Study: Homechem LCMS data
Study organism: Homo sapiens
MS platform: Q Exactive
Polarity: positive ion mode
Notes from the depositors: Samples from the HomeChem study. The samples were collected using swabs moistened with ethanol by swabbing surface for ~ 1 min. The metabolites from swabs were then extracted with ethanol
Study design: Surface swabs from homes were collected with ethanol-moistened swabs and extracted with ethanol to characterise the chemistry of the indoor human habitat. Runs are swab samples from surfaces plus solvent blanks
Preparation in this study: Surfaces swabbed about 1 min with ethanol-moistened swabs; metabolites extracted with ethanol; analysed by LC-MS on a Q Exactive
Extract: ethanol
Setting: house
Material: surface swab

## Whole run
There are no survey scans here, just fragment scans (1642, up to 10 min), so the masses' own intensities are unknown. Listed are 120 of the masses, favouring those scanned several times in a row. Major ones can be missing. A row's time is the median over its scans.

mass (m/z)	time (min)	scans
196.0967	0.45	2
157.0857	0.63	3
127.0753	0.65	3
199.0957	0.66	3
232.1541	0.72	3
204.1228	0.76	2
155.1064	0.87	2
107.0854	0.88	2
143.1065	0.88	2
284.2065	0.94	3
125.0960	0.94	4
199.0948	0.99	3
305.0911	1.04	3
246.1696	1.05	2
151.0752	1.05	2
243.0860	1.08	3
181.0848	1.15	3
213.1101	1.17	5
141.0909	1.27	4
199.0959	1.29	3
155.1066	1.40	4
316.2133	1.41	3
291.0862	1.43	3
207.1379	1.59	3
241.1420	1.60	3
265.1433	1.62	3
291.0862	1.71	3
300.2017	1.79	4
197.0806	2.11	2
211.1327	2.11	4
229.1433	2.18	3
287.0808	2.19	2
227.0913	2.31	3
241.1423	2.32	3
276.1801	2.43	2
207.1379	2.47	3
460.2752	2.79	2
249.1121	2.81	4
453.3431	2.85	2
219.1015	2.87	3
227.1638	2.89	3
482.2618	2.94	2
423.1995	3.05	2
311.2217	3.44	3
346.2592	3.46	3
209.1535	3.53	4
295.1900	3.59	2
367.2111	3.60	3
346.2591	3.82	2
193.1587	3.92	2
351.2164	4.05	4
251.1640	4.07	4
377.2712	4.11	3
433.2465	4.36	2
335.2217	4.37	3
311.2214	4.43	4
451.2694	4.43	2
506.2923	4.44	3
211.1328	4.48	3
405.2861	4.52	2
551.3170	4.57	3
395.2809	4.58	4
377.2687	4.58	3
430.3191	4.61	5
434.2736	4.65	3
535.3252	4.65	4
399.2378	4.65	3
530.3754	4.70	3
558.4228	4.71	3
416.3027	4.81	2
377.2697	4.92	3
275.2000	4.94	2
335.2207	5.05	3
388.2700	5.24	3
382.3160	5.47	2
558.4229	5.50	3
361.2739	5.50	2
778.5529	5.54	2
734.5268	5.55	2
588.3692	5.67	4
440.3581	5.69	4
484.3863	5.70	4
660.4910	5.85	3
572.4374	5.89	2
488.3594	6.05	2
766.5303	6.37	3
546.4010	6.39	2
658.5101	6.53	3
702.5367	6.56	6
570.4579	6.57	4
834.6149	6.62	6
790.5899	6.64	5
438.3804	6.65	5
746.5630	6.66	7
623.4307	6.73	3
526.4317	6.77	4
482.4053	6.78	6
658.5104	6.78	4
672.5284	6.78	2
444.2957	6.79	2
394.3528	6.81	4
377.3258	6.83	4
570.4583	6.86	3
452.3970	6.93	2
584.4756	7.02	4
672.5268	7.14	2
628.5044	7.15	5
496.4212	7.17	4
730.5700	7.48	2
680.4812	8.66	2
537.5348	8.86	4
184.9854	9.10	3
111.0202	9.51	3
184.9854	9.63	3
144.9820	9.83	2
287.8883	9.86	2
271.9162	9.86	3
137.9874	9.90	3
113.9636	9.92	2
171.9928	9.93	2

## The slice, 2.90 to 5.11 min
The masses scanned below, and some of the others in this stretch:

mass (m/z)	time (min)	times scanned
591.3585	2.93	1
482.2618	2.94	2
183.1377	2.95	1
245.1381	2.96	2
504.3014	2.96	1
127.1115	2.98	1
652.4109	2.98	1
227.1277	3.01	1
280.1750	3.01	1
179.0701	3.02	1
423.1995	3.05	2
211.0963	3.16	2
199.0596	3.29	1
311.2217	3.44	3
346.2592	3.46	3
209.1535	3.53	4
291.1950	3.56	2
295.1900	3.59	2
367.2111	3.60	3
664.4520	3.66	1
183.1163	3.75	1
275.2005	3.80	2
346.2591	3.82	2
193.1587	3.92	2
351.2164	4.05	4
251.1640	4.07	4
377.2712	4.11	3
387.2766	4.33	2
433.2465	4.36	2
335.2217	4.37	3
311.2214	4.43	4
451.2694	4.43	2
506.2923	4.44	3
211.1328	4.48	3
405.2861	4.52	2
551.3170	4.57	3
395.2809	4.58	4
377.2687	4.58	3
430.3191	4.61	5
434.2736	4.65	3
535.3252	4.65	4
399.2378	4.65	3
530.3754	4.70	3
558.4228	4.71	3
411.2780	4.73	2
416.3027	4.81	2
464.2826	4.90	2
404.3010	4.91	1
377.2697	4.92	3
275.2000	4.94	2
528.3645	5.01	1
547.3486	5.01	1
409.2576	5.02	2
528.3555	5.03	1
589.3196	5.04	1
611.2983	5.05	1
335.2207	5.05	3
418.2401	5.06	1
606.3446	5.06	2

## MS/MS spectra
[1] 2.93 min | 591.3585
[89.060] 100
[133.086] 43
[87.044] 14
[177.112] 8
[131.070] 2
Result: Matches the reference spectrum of HO-PEG13-OH. Formula C26H54O14, ion [M+H]+, structure OCCOCCOCCOCCOCCOCCOCCOCCOCCOCCOCCOCCOCCO. Isomers are not excluded.
Peak assignments:
87.044 C4H7O2+
89.060 C4H9O2+ (piece *CCOCCO)
131.070 C6H11O3+
133.086 C6H13O3+ (piece *CCOCCOCCO)
177.112 C8H17O4+ (piece *CCOCCOCCOCCO)

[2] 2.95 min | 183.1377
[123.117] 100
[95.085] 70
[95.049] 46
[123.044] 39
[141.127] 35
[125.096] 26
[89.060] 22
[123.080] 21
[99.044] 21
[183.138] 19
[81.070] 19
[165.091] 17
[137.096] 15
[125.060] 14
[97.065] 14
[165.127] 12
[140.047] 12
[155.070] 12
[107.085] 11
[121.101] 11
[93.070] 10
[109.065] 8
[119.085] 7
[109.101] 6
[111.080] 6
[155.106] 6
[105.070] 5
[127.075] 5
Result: The ion is C11H19O2+.
Peak assignments:
81.070 C6H9+
93.070 C7H9+ (C4H10O2 lost)
95.049 C6H7O+ (C5H12O lost)
95.085 C7H11+ (C4H8O2 lost)
97.065 C6H9O+ (C5H10O lost)
99.044 C5H7O2+ (C6H12 lost)
105.070 C8H9+
107.085 C8H11+ (C3H8O2 lost)
109.065 C7H9O+ (C4H10O lost)
109.101 C8H13+ (C3H6O2 lost)
111.080 C7H11O+ (C4H8O lost)
119.085 C9H11+
121.101 C9H13+ (C2H6O2 lost)
123.080 C8H11O+ (C3H8O lost)
123.117 C9H15+ (C2H4O2 lost)
125.060 C7H9O2+ (C4H10 lost)
125.096 C8H13O+ (C3H6O lost)
127.075 C7H11O2+ (C4H8 lost)
137.096 C9H13O+ (C2H6O lost)
141.127 C9H17O+ (C2H2O lost)
155.106 C9H15O2+ (C2H4 lost)
165.127 C11H17O+ (H2O lost)
183.138 C11H19O2+ (precursor)

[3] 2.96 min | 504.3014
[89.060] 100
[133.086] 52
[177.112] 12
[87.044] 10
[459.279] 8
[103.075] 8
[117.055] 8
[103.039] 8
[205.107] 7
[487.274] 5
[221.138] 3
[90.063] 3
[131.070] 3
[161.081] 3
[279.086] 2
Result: Ion C21H46NO12+, likely [M+NH4]+ of C21H42O12; structure open. Likely class: Carboxylic acids and derivatives.
Ranked candidates for C21H42O12 [M+NH4]+:
O=C(O)CCOCCOCCOCCOCCOCCOCCOCCOCCOCCO: 0.15
COC(=O)COCCOCCOCCOCCOCCOCCOCCOCCOCCO: 0.07
none of these: 0.78
Peak assignments:
87.044 C4H7O2+
89.060 C4H9O2+
103.039 C4H7O3+
103.075 C5H11O2+
117.055 C5H9O3+
133.086 C6H13O3+
177.112 C8H17O4+
205.107 C9H17O5+
459.279 C20H43O11+ (CH3NO lost)
487.274 C21H43O12+ (NH3 lost)

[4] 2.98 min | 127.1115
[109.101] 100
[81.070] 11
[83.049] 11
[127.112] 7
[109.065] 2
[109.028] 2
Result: The ion is C8H15O+.
Peak assignments:
81.070 C6H9+ (C2H6O lost)
83.049 C5H7O+ (C3H8 lost)
109.101 C8H13+ (H2O lost)
127.112 C8H15O+ (precursor)

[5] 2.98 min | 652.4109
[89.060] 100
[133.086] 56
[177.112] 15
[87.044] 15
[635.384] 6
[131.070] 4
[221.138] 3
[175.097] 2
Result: C28H58O15, [M+NH4]+: HO-PEG14-OH or an isomer (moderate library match). OCCOCCOCCOCCOCCOCCOCCOCCOCCOCCOCCOCCOCCOCCO.
Peak assignments:
87.044 C4H7O2+
89.060 C4H9O2+
131.070 C6H11O3+
133.086 C6H13O3+
175.097 C8H15O4+
177.112 C8H17O4+
221.138 C10H21O5+

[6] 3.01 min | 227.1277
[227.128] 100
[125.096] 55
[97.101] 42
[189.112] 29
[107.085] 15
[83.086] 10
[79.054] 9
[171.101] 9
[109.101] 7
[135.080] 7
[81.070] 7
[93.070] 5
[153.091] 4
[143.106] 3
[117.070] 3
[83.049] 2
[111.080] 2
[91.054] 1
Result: The ion is C12H19O4+. Possibly formed in the source.
Peak assignments:
79.054 C6H7+
81.070 C6H9+
83.086 C6H11+
93.070 C7H9+
97.101 C7H13+
107.085 C8H11+
109.101 C8H13+
117.070 C9H9+
125.096 C8H13O+
135.080 C9H11O+ (C3H8O3 lost)
143.106 C8H15O2+ (C4H4O2 lost)
153.091 C9H13O2+ (C3H6O2 lost)
171.101 C9H15O3+ (C3H4O lost)
189.112 C9H17O4+ (C3H2 lost)
227.128 C12H19O4+ (precursor)

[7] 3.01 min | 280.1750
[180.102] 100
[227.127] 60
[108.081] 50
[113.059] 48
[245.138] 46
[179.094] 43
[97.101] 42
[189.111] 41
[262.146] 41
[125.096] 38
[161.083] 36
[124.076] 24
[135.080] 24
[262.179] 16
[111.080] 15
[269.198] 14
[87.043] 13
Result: Tentative composition C12H26NO6+.
Peak assignments:
87.043 C4H7O2+
97.101 C7H13+
111.080 C7H11O+
113.059 C6H9O2+
125.096 C8H13O+
135.080 C9H11O+
161.083 C10H11NO+•
179.094 C10H13NO2+•
180.102 C10H14NO2+
189.111 C9H17O4+ (C3H9NO2 lost)
227.127 C12H19O4+ (2 H2O + NH3 lost)
245.138 C12H21O5+ (H2O + NH3 lost)

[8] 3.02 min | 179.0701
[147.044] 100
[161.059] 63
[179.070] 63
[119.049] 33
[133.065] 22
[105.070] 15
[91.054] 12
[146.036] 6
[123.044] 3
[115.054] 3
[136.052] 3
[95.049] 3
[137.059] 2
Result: C10H10O3, seen as [M+H]+. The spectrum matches Coniferyl aldehyde, COc1cc(C=CC=O)ccc1O (MSI level 2).
Peak assignments:
91.054 C7H7+ benzyl/tropylium
95.049 C6H7O+ (C4H4O2 lost)
105.070 C8H9+ (C2H2O3 lost)
115.054 C9H7+ (CH2O2 + H2O lost)
119.049 C8H7O+ (C2H4O2 lost)
123.044 C7H7O2+ (piece *c1ccc(O)c(OC)c1)
133.065 C9H9O+ (CH2O2 lost)
137.059 C8H9O2+ (C2H2O lost)
147.044 C9H7O2+ coumaroyl acylium
161.059 C10H9O2+ (H2O lost)
179.070 C10H11O3+ (precursor)

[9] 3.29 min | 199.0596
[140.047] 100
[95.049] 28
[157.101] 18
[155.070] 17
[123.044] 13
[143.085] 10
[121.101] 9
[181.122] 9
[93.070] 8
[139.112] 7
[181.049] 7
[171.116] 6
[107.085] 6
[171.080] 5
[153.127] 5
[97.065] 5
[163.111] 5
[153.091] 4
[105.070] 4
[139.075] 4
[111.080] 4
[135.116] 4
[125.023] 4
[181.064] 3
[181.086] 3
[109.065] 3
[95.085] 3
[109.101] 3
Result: [M+H]+ of C9H10O5; best candidate, uncertain: Syringic acid, COc1cc(C(=O)O)cc(OC)c1O. Likely class: Benzene and substituted derivatives.
Ranked candidates for C9H10O5 [M+H]+:
Syringic acid, COc1cc(C(=O)O)cc(OC)c1O: 0.60
none of these: 0.40
Peak assignments:
93.070 C7H9+
95.049 C6H7O+
97.065 C6H9O+
123.044 C7H7O2+ (C2H4O3 lost)
140.047 C7H8O3+•
155.070 C8H11O3+ (CO2 lost)
181.049 C9H9O4+ (H2O lost)

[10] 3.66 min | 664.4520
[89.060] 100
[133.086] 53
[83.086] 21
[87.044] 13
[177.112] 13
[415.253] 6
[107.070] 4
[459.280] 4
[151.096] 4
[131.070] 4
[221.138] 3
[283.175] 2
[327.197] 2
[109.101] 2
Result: By mass alone: 133.086 C6H13O3+, 89.060 C4H9O2+, 87.044 C4H7O2+, 83.086 C6H11+. Often a marker: 133.086 (polyethylene glycol unit), 89.060 (polyethylene glycol unit); isomers are possible.

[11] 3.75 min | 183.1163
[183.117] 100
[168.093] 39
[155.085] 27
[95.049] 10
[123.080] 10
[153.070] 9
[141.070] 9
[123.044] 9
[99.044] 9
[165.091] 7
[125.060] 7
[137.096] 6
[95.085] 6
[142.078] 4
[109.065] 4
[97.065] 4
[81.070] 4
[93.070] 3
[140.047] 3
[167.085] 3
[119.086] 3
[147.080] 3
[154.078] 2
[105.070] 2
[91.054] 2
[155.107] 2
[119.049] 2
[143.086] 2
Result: Tentative composition C14H15+.
Peak assignments:
81.070 C6H9+
91.054 C7H7+ (C7H8 lost)
93.070 C7H9+ (C7H6 lost)
95.085 C7H11+ (C7H4 lost)
105.070 C8H9+ (C6H6 lost)
119.086 C9H11+ (C5H4 lost)
141.070 C11H9+ (C3H6 lost)
142.078 C11H10+•
143.086 C11H11+ (C3H4 lost)
153.070 C12H9+ (C2H6 lost)
155.085 C12H11+ (C2H4 lost)
167.085 C13H11+ (CH4 lost)
168.093 C13H12+•
183.117 C14H15+ (precursor)

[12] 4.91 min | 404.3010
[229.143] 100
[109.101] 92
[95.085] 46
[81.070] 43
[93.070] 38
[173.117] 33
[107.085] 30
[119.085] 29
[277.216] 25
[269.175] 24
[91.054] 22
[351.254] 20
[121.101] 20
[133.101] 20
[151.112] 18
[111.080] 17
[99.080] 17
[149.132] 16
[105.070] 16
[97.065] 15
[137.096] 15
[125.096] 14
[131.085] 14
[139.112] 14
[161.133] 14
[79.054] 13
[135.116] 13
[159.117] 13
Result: Ion C21H42NO6+, likely [M+NH4]+ of C21H38O6; structure open. This scan alone may not settle the call.
Peak assignments:
79.054 C6H7+
81.070 C6H9+
91.054 C7H7+
93.070 C7H9+
95.085 C7H11+
97.065 C6H9O+
99.080 C6H11O+
105.070 C8H9+
107.085 C8H11+
109.101 C8H13+
111.080 C7H11O+
119.085 C9H11+
121.101 C9H13+
125.096 C8H13O+
131.085 C10H11+
133.101 C10H13+
135.116 C10H15+
137.096 C9H13O+
139.112 C9H15O+
149.132 C11H17+
151.112 C10H15O+
159.117 C12H15+
161.133 C12H17+
173.117 C9H17O3+
229.143 C12H21O4+
277.216 C18H29O2+
351.254 C21H35O4+ (2 H2O + NH3 lost)

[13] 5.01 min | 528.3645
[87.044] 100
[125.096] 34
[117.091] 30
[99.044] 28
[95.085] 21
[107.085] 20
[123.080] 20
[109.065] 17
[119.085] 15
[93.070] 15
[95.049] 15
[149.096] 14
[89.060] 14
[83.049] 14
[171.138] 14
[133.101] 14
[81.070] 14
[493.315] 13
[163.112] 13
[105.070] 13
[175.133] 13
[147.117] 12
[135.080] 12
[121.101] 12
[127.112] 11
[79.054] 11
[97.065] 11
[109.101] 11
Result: Tentative formulas, best first: C27H50N3O7+, score 0.10. By mass alone: 171.138 C10H19O2+, 163.112 C11H15O+, 149.096 C10H13O+, 147.117 C11H15+, 135.080 C9H11O+, 133.101 C10H13+, 127.112 C8H15O+, 125.096 C8H13O+, 123.080 C8H11O+, 121.101 C9H13+, 119.085 C9H11+, 117.091 C6H13O2+, 109.101 C8H13+, 109.065 C7H9O+, 107.085 C8H11+, 105.070 C8H9+, 99.044 C5H7O2+, 97.065 C6H9O+, 95.085 C7H11+, 95.049 C6H7O+, 93.070 C7H9+, 89.060 C4H9O2+, 87.044 C4H7O2+, 83.049 C5H7O+, 81.070 C6H9+, 79.054 C6H7+.

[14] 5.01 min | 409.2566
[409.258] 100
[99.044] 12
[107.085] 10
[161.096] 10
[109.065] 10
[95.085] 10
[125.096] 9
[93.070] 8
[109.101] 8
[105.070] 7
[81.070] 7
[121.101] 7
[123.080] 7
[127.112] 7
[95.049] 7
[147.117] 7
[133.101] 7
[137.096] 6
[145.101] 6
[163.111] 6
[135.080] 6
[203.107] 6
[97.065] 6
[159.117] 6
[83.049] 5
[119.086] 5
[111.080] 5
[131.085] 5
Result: Tentative composition C23H37O6+. This scan alone may not settle the call.
Peak assignments:
81.070 C6H9+
83.049 C5H7O+
93.070 C7H9+
95.049 C6H7O+
95.085 C7H11+
97.065 C6H9O+
99.044 C5H7O2+
105.070 C8H9+
107.085 C8H11+
109.065 C7H9O+
109.101 C8H13+
111.080 C7H11O+
119.086 C9H11+
121.101 C9H13+
123.080 C8H11O+
125.096 C8H13O+
127.112 C8H15O+
131.085 C10H11+
133.101 C10H13+
135.080 C9H11O+
137.096 C9H13O+
145.101 C11H13+
147.117 C11H15+
159.117 C12H15+
161.096 C11H13O+
163.111 C11H15O+
203.107 C13H15O2+
409.258 C23H37O6+ (precursor)

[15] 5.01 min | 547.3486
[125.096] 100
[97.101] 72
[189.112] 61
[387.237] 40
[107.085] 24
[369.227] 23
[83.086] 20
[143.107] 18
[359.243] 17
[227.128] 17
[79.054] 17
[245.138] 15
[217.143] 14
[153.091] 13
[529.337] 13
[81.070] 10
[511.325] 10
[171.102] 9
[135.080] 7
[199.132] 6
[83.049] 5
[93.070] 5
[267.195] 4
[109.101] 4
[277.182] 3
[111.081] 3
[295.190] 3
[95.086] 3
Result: Ion C28H51O10+, likely [M+H]+ of C28H50O10; structure open.
Peak assignments:
79.054 C6H7+
81.070 C6H9+
83.049 C5H7O+
83.086 C6H11+
93.070 C7H9+
97.101 C7H13+
107.085 C8H11+
109.101 C8H13+
125.096 C8H13O+
135.080 C9H11O+
143.107 C8H15O2+
153.091 C9H13O2+
171.102 C9H15O3+
189.112 C9H17O4+
199.132 C11H19O3+
217.143 C11H21O4+
227.128 C12H19O4+
245.138 C12H21O5+
267.195 C16H27O3+
359.243 C19H35O6+
369.227 C20H33O6+
387.237 C20H35O7+
511.325 C28H47O8+ (2 H2O lost)
529.337 C28H49O9+ (H2O lost)

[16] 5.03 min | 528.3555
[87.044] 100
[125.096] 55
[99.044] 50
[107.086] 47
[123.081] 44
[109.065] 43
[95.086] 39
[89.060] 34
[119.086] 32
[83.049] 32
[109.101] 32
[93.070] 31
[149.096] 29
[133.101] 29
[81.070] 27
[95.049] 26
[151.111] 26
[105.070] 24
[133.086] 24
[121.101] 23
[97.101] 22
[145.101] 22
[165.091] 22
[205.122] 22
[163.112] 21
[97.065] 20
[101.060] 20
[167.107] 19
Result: By mass alone: 167.107 C10H15O2+, 165.091 C10H13O2+, 163.112 C11H15O+, 151.111 C10H15O+, 149.096 C10H13O+, 145.101 C11H13+, 133.101 C10H13+, 133.086 C6H13O3+, 125.096 C8H13O+, 123.081 C8H11O+, 121.101 C9H13+, 119.086 C9H11+, 109.101 C8H13+, 109.065 C7H9O+, 107.086 C8H11+, 105.070 C8H9+, 101.060 C5H9O2+, 99.044 C5H7O2+, 97.101 C7H13+, 97.065 C6H9O+, 95.086 C7H11+, 95.049 C6H7O+, 93.070 C7H9+, 89.060 C4H9O2+, 87.044 C4H7O2+, 83.049 C5H7O+, 81.070 C6H9+. Often a marker: 133.086 (polyethylene glycol unit), 89.060 (polyethylene glycol unit); isomers are possible.

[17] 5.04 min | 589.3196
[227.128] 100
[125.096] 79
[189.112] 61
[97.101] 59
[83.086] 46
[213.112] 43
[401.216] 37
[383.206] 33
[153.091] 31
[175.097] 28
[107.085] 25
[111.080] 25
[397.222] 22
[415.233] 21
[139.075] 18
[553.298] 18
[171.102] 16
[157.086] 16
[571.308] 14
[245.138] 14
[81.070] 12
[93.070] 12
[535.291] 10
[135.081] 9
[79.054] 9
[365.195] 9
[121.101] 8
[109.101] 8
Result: Tentative composition C29H49O12+.
Peak assignments:
79.054 C6H7+
81.070 C6H9+
83.086 C6H11+
93.070 C7H9+
97.101 C7H13+
107.085 C8H11+
109.101 C8H13+
111.080 C7H11O+
121.101 C9H13+
125.096 C8H13O+
135.081 C9H11O+
139.075 C8H11O2+
153.091 C9H13O2+
157.086 C8H13O3+
171.102 C9H15O3+
175.097 C8H15O4+
189.112 C9H17O4+
213.112 C11H17O4+
227.128 C12H19O4+
245.138 C12H21O5+
365.195 C20H29O6+
383.206 C20H31O7+
397.222 C21H33O7+
401.216 C20H33O8+
415.233 C21H35O8+
535.291 C29H43O9+ (3 H2O lost)
553.298 C29H45O10+ (2 H2O lost)

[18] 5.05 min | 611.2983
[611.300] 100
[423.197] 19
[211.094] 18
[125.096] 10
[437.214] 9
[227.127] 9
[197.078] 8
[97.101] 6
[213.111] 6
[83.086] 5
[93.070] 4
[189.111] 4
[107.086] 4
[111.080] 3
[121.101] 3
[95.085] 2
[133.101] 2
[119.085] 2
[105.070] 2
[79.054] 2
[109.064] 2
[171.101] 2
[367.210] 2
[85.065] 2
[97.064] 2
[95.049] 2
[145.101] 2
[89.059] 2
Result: By mass alone: 145.101 C11H13+, 133.101 C10H13+, 125.096 C8H13O+, 121.101 C9H13+, 119.085 C9H11+, 111.080 C7H11O+, 107.086 C8H11+, 105.070 C8H9+, 97.101 C7H13+, 95.085 C7H11+, 95.049 C6H7O+, 93.070 C7H9+, 89.059 C4H9O2+, 85.065 C5H9O+, 83.086 C6H11+, 79.054 C6H7+.

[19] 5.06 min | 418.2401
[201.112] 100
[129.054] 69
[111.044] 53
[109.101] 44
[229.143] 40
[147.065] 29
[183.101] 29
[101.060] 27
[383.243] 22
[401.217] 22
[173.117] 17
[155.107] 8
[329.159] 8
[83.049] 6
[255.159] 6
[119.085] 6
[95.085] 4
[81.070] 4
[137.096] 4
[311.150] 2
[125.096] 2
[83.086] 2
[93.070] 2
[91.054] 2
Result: Tentative formulas, best first: C18H37NNaO8+, score 0.13. By mass alone: 173.117 C9H17O3+, 155.107 C9H15O2+, 147.065 C6H11O4+, 129.054 C6H9O3+, 119.085 C9H11+, 111.044 C6H7O2+, 109.101 C8H13+, 101.060 C5H9O2+, 83.049 C5H7O+.

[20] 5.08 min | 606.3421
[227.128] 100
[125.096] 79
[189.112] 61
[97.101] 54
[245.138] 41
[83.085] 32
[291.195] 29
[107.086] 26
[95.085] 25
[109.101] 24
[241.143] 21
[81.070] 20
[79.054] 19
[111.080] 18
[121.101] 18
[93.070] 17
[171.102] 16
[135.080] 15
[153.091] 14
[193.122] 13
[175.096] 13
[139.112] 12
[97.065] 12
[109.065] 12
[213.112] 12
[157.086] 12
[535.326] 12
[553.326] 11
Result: Tentative formulas, best first: C36H48NO7+, score 0.73. Assuming C36H48NO7+: peaks explained: 291.195 C18H27O3+, 245.138 C12H21O5+, 241.143 C13H21O4+, 227.128 C12H19O4+, 213.112 C11H17O4+, 193.122 C12H17O2+, 189.112 C9H17O4+, 175.096 C8H15O4+, 171.102 C9H15O3+, 157.086 C8H13O3+, 153.091 C9H13O2+, 139.112 C9H15O+, 135.080 C9H11O+, 125.096 C8H13O+, 121.101 C9H13+, 111.080 C7H11O+, 109.101 C8H13+, 109.065 C7H9O+, 107.086 C8H11+, 97.101 C7H13+, 97.065 C6H9O+, 95.085 C7H11+, 93.070 C7H9+, 83.085 C6H11+, 81.070 C6H9+, 79.054 C6H7+.

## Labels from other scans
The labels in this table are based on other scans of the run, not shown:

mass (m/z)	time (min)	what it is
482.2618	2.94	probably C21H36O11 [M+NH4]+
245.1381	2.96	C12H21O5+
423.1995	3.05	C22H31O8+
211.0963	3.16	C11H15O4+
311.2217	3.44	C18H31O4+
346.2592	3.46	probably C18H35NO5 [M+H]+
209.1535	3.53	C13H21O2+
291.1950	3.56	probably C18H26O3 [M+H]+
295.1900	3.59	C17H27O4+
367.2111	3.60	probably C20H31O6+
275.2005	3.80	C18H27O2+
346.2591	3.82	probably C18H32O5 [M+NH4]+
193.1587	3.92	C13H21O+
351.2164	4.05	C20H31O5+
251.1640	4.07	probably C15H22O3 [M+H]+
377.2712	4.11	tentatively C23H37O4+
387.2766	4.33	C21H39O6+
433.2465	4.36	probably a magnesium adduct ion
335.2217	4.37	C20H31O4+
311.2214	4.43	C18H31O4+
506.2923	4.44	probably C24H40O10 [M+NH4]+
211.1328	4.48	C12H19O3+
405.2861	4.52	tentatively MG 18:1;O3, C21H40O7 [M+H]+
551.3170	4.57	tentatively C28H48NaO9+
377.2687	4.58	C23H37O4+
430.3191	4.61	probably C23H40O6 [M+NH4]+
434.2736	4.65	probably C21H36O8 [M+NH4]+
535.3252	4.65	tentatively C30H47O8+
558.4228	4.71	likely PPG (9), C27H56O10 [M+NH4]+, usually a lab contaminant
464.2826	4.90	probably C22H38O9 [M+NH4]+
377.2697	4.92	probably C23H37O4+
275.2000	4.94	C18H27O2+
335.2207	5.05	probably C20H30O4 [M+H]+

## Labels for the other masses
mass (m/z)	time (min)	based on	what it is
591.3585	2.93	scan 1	putatively HO-PEG13-OH, C26H54O14 [M+H]+, usually a lab contaminant
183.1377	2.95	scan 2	C11H19O2+
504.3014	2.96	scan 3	probably C21H42O12 [M+NH4]+, in a PEG-type series, so probably a contaminant
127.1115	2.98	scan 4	C8H15O+
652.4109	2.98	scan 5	tentatively HO-PEG14-OH or an isomer, C28H58O15 [M+NH4]+, usually a lab contaminant
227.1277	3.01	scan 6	C12H19O4+
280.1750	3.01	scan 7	tentatively C12H26NO6+
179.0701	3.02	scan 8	putatively Coniferyl aldehyde, C10H10O3 [M+H]+
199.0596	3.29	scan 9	tentatively Syringic acid, C9H10O5 [M+H]+
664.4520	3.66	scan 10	unlabelled
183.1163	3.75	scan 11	tentatively C14H15+
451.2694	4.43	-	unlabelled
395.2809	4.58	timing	probably [M+H-H2O]+ of the molecule that gives 430.3191 (C23H40O6)
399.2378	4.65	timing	probably [M+H-H2O]+ of the molecule that gives 434.2736 (C21H36O8)
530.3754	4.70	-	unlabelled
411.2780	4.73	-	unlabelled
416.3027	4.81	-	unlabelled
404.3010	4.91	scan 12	probably C21H38O6 [M+NH4]+
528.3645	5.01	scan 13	unlabelled
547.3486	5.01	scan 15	probably C28H50O10 [M+H]+
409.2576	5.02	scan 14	tentatively C23H37O6+
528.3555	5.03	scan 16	unlabelled
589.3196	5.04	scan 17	tentatively C29H49O12+
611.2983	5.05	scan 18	unlabelled
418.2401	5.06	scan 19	unlabelled
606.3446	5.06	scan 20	unlabelled

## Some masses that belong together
- At 4.61 min, 2 masses probably come from one molecule, C23H40O6: 430.3191 [M+NH4]+ and 395.2809 [M+H-H2O]+.
- At 4.65 min, 2 masses probably come from one molecule, C21H36O8: 434.2736 [M+NH4]+ and 399.2378 [M+H-H2O]+.